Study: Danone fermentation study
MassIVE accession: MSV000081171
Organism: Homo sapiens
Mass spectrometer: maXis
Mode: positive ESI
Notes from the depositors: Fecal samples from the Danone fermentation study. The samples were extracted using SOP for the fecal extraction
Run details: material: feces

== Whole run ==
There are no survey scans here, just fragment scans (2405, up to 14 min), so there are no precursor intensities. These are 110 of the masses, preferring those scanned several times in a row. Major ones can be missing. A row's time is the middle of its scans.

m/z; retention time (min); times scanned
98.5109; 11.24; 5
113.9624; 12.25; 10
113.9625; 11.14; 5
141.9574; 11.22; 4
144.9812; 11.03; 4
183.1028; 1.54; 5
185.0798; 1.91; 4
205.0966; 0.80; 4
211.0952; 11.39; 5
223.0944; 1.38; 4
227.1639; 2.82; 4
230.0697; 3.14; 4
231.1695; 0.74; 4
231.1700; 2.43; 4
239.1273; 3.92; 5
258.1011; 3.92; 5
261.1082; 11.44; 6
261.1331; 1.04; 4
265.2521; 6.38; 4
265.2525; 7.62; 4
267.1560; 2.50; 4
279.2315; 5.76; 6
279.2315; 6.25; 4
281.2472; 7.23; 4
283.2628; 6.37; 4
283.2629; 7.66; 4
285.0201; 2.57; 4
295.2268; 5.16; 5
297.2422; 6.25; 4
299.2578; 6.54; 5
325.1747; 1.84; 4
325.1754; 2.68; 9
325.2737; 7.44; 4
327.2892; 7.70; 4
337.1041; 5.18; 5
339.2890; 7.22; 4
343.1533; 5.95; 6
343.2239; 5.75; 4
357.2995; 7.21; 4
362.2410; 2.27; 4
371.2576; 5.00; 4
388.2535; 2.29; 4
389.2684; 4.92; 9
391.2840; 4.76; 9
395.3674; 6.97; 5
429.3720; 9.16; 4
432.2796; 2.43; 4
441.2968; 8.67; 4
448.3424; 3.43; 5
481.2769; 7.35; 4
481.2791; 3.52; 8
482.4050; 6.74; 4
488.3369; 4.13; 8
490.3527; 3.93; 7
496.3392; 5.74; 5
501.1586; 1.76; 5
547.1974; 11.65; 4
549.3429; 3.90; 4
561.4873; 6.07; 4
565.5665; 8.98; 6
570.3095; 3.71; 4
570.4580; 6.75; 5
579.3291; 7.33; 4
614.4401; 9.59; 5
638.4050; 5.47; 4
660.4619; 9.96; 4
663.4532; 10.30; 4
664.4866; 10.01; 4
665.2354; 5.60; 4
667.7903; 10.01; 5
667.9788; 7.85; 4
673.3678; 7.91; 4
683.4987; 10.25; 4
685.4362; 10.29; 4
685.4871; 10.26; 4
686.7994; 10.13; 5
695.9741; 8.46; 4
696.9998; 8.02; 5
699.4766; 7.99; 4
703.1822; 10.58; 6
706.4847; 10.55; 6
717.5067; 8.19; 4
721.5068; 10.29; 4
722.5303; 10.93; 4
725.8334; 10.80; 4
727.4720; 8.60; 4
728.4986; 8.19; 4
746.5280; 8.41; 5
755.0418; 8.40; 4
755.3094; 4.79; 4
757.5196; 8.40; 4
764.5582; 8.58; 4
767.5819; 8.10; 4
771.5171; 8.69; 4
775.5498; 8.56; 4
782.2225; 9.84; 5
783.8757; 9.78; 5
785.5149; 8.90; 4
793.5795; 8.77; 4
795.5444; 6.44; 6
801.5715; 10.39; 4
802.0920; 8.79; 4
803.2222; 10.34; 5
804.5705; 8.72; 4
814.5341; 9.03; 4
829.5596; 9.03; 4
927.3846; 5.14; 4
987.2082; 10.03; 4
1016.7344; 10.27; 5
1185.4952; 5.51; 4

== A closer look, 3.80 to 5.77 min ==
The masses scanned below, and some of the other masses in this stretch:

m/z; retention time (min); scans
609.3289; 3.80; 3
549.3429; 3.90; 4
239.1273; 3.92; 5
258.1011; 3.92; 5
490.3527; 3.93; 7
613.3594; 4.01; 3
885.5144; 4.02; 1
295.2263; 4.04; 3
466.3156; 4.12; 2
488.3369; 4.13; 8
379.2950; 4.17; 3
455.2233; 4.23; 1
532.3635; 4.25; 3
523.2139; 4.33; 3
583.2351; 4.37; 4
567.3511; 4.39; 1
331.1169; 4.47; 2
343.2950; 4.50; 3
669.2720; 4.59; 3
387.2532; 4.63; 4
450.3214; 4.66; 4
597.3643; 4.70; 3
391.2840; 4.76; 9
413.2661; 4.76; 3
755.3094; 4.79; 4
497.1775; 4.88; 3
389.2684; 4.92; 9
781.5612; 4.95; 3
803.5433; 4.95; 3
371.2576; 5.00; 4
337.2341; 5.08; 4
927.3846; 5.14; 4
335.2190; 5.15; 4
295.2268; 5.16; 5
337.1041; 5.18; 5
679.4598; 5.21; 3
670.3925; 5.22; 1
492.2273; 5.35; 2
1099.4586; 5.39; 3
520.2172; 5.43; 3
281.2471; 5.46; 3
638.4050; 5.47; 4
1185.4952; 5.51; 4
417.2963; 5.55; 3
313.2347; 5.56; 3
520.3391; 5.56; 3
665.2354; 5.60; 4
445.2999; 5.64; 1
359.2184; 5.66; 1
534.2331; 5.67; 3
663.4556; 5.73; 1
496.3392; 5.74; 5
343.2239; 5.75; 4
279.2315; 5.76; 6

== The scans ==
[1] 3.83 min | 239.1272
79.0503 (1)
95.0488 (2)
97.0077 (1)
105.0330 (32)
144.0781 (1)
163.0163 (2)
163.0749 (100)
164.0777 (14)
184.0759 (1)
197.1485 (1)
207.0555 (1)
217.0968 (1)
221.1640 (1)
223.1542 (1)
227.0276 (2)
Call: C13H19O4+; most likely C13H18O4 as [M+H]+. No structure assigned. Estimated probability 0.99. Likely class: Benzene and substituted derivatives.
Peak formulas, by exact mass:
105.0330: C7H5O+ (C6H14O3 lost)
163.0749: C10H11O2+ (C3H8O2 lost)

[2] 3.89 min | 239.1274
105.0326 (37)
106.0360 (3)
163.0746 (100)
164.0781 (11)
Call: C13H19O4+; most likely C13H18O4 as [M+H]+. No structure assigned. Estimated probability 1.00. Likely class: Benzene and substituted derivatives.
Peak formulas, by exact mass:
105.0326: C7H5O+ (C6H14O3 lost)
163.0746: C10H11O2+ (C3H8O2 lost)

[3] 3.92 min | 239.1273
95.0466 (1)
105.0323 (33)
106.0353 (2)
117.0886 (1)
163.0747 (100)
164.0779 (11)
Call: C13H19O4+; most likely C13H18O4 as [M+H]+. No structure assigned. Estimated probability 1.00. Likely class: Benzene and substituted derivatives.
Peak formulas, by exact mass:
105.0323: C7H5O+ (C6H14O3 lost)
163.0747: C10H11O2+ (C3H8O2 lost)

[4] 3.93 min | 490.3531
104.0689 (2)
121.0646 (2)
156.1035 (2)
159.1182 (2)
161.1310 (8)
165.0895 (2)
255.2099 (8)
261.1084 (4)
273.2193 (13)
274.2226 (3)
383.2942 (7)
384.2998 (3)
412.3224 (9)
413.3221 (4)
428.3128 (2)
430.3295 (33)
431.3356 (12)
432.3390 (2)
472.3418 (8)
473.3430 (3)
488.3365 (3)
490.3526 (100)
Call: C29H48NO5+; most likely C29H47NO5 as [M+H]+. No structure assigned. Estimated probability 0.93. Likely class: Steroids and steroid derivatives.
Peak formulas, by exact mass:
121.0646: C8H9O+
161.1310: C12H17+
165.0895: C10H13O2+
255.2099: C19H27+
273.2193: C19H29O+
383.2942: C26H39O2+ (C3H9NO3 lost)
428.3128: C27H42NO3+ (C2H6O2 lost)
430.3295: C27H44NO3+ (C2H4O2 lost)
472.3418: C29H46NO4+ (H2O lost)
490.3526: C29H48NO5+ precursor
Possible structures for C29H47NO5 [M+H]+ (probability):
CC(=O)OC1CC(CO)CNC12OC1CC3C4CCC5CC(O)CCC5(C)C4CCC3(C)C1C2C (in silico) 15%
CC(=O)OC1CCC2(C)C(CCC3C2CCC2(C)C3CC3OC4(NCC(CO)CC4O)C(C)C32)C1 (in silico) 3%
something else 82%

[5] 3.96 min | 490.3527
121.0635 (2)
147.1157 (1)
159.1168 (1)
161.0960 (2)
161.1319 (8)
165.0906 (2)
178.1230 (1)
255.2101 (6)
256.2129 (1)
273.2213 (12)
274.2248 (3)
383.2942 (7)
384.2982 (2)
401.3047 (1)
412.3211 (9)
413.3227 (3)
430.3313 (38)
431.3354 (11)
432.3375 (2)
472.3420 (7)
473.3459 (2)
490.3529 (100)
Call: C29H48NO5+; most likely C29H47NO5 as [M+H]+. No structure assigned. Estimated probability 0.94.
Peak formulas, by exact mass:
121.0635: C8H9O+
161.0960: C11H13O+
161.1319: C12H17+
165.0906: C10H13O2+
255.2101: C19H27+
383.2942: C26H39O2+ (C3H9NO3 lost)
430.3313: C27H44NO3+ (C2H4O2 lost)
490.3529: C29H48NO5+ precursor
Possible structures for C29H47NO5 [M+H]+ (probability):
CC(=O)OC1CC(CO)CNC12OC1CC3C4CCC5CC(O)CCC5(C)C4CCC3(C)C1C2C (in silico) 15%
CC(=O)OC1CCC2(C)C(CCC3C2CCC2(C)C3CC3OC4(NCC(CO)CC4O)C(C)C32)C1 (in silico) 3%
something else 82%

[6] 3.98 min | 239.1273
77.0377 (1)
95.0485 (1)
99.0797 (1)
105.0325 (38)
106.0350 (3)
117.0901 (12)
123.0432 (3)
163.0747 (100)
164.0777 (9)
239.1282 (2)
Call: C13H19O4+; most likely C13H18O4 as [M+H]+. No structure assigned. Estimated probability 1.00. Likely class: Benzene and substituted derivatives.
Peak formulas, by exact mass:
105.0325: C7H5O+ (C6H14O3 lost)
117.0901: C6H13O2+ (C7H6O2 lost)
163.0747: C10H11O2+ (C3H8O2 lost)
239.1282: C13H19O4+ precursor

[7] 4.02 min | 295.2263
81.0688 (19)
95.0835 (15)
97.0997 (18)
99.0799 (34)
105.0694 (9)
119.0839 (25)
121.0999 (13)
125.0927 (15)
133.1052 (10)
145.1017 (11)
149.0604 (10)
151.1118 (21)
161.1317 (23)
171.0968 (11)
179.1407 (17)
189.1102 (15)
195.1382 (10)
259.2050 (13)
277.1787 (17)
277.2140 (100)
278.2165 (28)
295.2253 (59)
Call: Composition C18H31O3+; not identified further. Estimated probability 1.00.
Peak formulas, by exact mass:
81.0688: C6H9+
99.0799: C6H11O+ (C12H20O2 lost)
105.0694: C8H9+ (C10H22O3 lost)
121.0999: C9H13+ (C9H18O3 lost)
151.1118: C10H15O+ (C8H16O2 lost)
161.1317: C12H17+ (C6H14O3 lost)
259.2050: C18H27O+ (2 H2O lost)
277.2140: C18H29O2+ (H2O lost)
295.2253: C18H31O3+ precursor

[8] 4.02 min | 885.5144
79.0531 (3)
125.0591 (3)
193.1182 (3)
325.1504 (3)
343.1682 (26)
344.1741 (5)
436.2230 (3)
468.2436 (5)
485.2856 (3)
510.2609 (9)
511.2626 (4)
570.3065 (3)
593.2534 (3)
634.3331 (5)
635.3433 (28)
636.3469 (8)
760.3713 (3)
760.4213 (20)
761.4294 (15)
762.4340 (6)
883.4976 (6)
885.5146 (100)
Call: By mass alone: 125.0591 C7H9O2+.

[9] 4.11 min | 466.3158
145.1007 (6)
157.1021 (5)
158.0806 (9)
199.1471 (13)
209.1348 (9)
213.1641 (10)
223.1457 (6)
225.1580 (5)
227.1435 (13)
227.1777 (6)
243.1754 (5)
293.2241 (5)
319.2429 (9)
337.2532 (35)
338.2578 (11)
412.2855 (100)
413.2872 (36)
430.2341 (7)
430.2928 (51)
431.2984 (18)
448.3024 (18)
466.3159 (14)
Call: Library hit: glycocholic acid; C26H43NO6; [M+H]+; C12(C)CCC(O)CC1CC(O)C1C2CC(O)C2(C)C(C(C)CCC(=O)NCC(=O)O)CCC12. Stereochemistry is not determined.
Peak formulas, by exact mass:
158.0806: C7H12NO3+ (*C(C)CCC(=O)NCC(=O)O)
199.1471: C15H19+
227.1777: C17H23+
430.2928: C26H40NO4+ (2 H2O lost)
448.3024: C26H42NO5+ (H2O lost)
466.3159: C26H44NO6+ precursor

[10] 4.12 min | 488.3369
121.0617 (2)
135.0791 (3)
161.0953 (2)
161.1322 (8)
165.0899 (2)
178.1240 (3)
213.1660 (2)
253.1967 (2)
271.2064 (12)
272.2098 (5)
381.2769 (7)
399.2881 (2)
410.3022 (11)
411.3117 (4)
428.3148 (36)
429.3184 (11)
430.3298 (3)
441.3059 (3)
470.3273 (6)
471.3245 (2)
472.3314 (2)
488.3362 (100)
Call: C29H46NO5+; most likely C29H45NO5 as [M+H]+. No structure assigned. Estimated probability 0.95.
Peak formulas, by exact mass:
135.0791: C9H11O+
161.0953: C11H13O+
161.1322: C12H17+
165.0899: C10H13O2+
381.2769: C26H37O2+ (C3H9NO3 lost)
399.2881: C26H39O3+ (C3H7NO2 lost)
410.3022: C27H40NO2+ (C2H6O3 lost)
411.3117: C27H41NO2+•
428.3148: C27H42NO3+ (C2H4O2 lost)
430.3298: C27H44NO3+ (C2H2O2 lost)
488.3362: C29H46NO5+ precursor

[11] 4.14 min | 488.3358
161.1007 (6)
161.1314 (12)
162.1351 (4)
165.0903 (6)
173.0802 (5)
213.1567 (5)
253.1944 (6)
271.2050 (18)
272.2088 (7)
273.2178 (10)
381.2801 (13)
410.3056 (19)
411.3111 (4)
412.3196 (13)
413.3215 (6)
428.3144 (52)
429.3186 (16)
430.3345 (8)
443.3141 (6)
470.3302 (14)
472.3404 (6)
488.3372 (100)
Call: C29H46NO5+; most likely C29H45NO5 as [M+H]+. No structure assigned. Estimated probability 0.91. Likely class: Steroids and steroid derivatives.
Peak formulas, by exact mass:
161.1314: C12H17+
165.0903: C10H13O2+
173.0802: C8H13O4+
253.1944: C19H25+
271.2050: C19H27O+
412.3196: C27H42NO2+ (C2H4O3 lost)
428.3144: C27H42NO3+ (C2H4O2 lost)
443.3141: C28H43O4+ (CH3NO lost)
488.3372: C29H46NO5+ precursor

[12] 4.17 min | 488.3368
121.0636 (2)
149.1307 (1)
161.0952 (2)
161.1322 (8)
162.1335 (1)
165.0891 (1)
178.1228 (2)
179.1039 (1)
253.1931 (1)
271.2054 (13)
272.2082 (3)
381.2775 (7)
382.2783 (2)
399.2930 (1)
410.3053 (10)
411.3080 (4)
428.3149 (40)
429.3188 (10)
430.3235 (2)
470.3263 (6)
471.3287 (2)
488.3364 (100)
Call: C29H46NO5+; most likely C29H45NO5 as [M+H]+. No structure assigned. Estimated probability 0.97. Likely class: Steroids and steroid derivatives.
Peak formulas, by exact mass:
121.0636: C8H9O+
161.0952: C11H13O+
161.1322: C12H17+
178.1228: C11H16NO+
271.2054: C19H27O+
381.2775: C26H37O2+ (C3H9NO3 lost)
428.3149: C27H42NO3+ (C2H4O2 lost)
488.3364: C29H46NO5+ precursor

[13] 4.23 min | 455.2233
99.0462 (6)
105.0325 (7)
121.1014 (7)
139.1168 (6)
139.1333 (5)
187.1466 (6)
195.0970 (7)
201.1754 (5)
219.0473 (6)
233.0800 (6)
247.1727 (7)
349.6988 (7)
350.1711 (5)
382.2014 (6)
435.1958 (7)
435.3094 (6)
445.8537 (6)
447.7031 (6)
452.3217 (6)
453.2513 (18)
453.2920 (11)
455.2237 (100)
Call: Ion formula probably C21H36NaO9+. A better scan would help confirm this.

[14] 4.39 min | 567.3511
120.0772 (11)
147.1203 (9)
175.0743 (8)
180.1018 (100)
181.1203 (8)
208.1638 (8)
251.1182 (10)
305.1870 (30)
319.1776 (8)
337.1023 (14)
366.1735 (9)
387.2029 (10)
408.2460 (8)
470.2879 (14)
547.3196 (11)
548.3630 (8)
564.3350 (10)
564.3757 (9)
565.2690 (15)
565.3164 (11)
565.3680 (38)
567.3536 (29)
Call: Not annotated.

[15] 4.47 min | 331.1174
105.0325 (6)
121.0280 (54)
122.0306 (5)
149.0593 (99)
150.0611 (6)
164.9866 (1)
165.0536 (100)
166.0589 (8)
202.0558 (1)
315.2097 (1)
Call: C18H19O6+; most likely C18H18O6 as [M+H]+. No structure assigned. Estimated probability 0.96. Likely class: Benzene and substituted derivatives.
Peak formulas, by exact mass:
105.0325: C7H5O+
121.0280: C7H5O2+
149.0593: C9H9O2+ (C9H10O4 lost)
165.0536: C9H9O3+ (C9H10O3 lost)
Possible structures for C18H18O6 [M+H]+ (probability):
O=C(OCCOCCOC(=O)c1ccc(O)cc1)c1ccccc1 (in silico) 15%
O=C(OCCOCCOC(=O)c1ccccc1O)c1ccccc1 (in silico) 3%
something else 82%

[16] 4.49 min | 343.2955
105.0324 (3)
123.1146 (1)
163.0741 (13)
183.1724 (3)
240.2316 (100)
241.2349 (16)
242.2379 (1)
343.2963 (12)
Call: Composition C19H39N2O3+; not identified further. Estimated probability 1.00. Likely class: Carboxylic acids and derivatives.
Peak formulas, by exact mass:
163.0741: C10H11O2+
240.2316: C15H30NO+ (C4H9NO2 lost)
343.2963: C19H39N2O3+ precursor

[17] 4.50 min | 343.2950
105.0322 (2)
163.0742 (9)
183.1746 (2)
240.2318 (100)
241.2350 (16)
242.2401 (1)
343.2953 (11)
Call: Composition C19H39N2O3+; not identified further. Estimated probability 1.00. Likely class: Carboxylic acids and derivatives.
Peak formulas, by exact mass:
163.0742: C10H11O2+
240.2318: C15H30NO+ (C4H9NO2 lost)
343.2953: C19H39N2O3+ precursor

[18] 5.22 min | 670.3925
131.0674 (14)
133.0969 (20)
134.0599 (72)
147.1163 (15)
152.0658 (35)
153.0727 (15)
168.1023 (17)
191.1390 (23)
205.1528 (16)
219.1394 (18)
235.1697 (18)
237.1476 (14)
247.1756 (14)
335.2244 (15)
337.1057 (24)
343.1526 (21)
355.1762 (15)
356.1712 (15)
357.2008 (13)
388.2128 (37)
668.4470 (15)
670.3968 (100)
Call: By mass alone: 147.1163 C11H15+, 133.0969 C5H13N2O2+.

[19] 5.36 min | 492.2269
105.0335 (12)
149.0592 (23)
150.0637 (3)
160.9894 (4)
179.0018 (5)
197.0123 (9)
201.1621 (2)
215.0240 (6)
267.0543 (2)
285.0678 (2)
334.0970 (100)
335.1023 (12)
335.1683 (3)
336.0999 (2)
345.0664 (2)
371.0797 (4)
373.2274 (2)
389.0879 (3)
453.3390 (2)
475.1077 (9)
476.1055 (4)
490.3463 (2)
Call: Unassigned.

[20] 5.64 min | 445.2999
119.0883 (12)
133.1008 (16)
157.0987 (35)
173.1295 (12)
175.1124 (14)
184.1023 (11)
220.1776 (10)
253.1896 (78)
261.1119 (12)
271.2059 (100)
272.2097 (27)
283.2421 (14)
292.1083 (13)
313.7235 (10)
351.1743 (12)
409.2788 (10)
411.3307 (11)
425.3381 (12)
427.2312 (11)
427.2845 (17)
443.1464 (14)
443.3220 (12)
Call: Losses from the precursor: 2 H2O to 409.2788. By mass alone: 133.1008 C10H13+.

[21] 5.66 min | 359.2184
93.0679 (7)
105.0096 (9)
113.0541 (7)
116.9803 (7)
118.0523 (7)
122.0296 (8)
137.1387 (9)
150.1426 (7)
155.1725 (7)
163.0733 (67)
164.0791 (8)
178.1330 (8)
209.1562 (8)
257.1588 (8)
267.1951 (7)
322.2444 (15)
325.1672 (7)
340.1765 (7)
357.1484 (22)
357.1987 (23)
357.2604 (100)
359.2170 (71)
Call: Ion formula probably C20H32NaO4+. A better scan would help confirm this.

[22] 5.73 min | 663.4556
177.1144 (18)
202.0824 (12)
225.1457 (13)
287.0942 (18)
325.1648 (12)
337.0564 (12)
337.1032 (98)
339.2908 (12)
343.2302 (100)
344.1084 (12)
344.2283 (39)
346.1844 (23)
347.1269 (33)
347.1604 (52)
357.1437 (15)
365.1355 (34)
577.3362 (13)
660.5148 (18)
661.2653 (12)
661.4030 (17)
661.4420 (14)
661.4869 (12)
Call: Ion formula probably C40H64NaO6+. This ion alone may not settle the call.

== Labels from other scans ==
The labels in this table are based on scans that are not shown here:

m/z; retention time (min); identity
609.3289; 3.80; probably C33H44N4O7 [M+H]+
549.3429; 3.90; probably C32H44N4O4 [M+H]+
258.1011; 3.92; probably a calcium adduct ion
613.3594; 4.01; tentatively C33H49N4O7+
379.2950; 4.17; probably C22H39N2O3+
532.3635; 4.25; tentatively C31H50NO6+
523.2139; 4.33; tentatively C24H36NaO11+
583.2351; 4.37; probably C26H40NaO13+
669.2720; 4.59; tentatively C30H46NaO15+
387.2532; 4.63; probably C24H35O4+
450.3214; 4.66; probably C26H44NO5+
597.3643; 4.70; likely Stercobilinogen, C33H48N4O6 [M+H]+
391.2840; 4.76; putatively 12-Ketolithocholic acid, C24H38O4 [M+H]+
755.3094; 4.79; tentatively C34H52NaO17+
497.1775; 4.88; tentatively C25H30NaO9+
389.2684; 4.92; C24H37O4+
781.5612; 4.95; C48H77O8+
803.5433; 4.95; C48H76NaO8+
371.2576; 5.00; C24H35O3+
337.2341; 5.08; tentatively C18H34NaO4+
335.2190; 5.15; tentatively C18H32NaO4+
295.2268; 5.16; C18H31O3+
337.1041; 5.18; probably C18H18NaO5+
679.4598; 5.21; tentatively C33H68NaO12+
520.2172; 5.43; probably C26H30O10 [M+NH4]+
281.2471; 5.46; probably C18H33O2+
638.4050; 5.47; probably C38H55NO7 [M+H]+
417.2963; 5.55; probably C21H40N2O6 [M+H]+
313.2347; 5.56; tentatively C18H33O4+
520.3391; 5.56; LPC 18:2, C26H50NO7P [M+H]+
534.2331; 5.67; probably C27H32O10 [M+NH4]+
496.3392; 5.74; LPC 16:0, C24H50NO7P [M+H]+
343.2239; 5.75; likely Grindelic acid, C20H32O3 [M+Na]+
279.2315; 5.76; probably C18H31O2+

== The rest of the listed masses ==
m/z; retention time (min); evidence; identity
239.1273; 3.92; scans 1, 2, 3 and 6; probably C13H18O4 [M+H]+
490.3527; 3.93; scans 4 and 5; probably C29H47NO5 [M+H]+
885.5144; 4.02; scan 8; no label
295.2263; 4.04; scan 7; C18H31O3+
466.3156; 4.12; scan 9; putatively glycocholic acid, C26H43NO6 [M+H]+
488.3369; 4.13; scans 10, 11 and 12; probably C29H45NO5 [M+H]+
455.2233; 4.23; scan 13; tentatively C21H36NaO9+
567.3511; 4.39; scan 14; no label
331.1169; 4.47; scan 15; probably C18H18O6 [M+H]+
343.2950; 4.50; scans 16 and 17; C19H39N2O3+
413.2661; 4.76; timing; probably [M+Na]+ of the molecule that gives 391.2840 (putatively 12-Ketolithocholic acid)
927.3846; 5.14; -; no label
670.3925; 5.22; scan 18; no label
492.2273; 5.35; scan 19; no label
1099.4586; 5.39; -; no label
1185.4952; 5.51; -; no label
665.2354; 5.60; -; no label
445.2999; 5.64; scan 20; no label
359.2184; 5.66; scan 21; tentatively C20H32NaO4+
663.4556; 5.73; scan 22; tentatively C40H64NaO6+

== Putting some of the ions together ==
- At 4.76 min, 2 masses probably come from one molecule, putatively 12-Ketolithocholic acid (C24H38O4): 391.2840 [M+H]+ and 413.2661 [M+Na]+.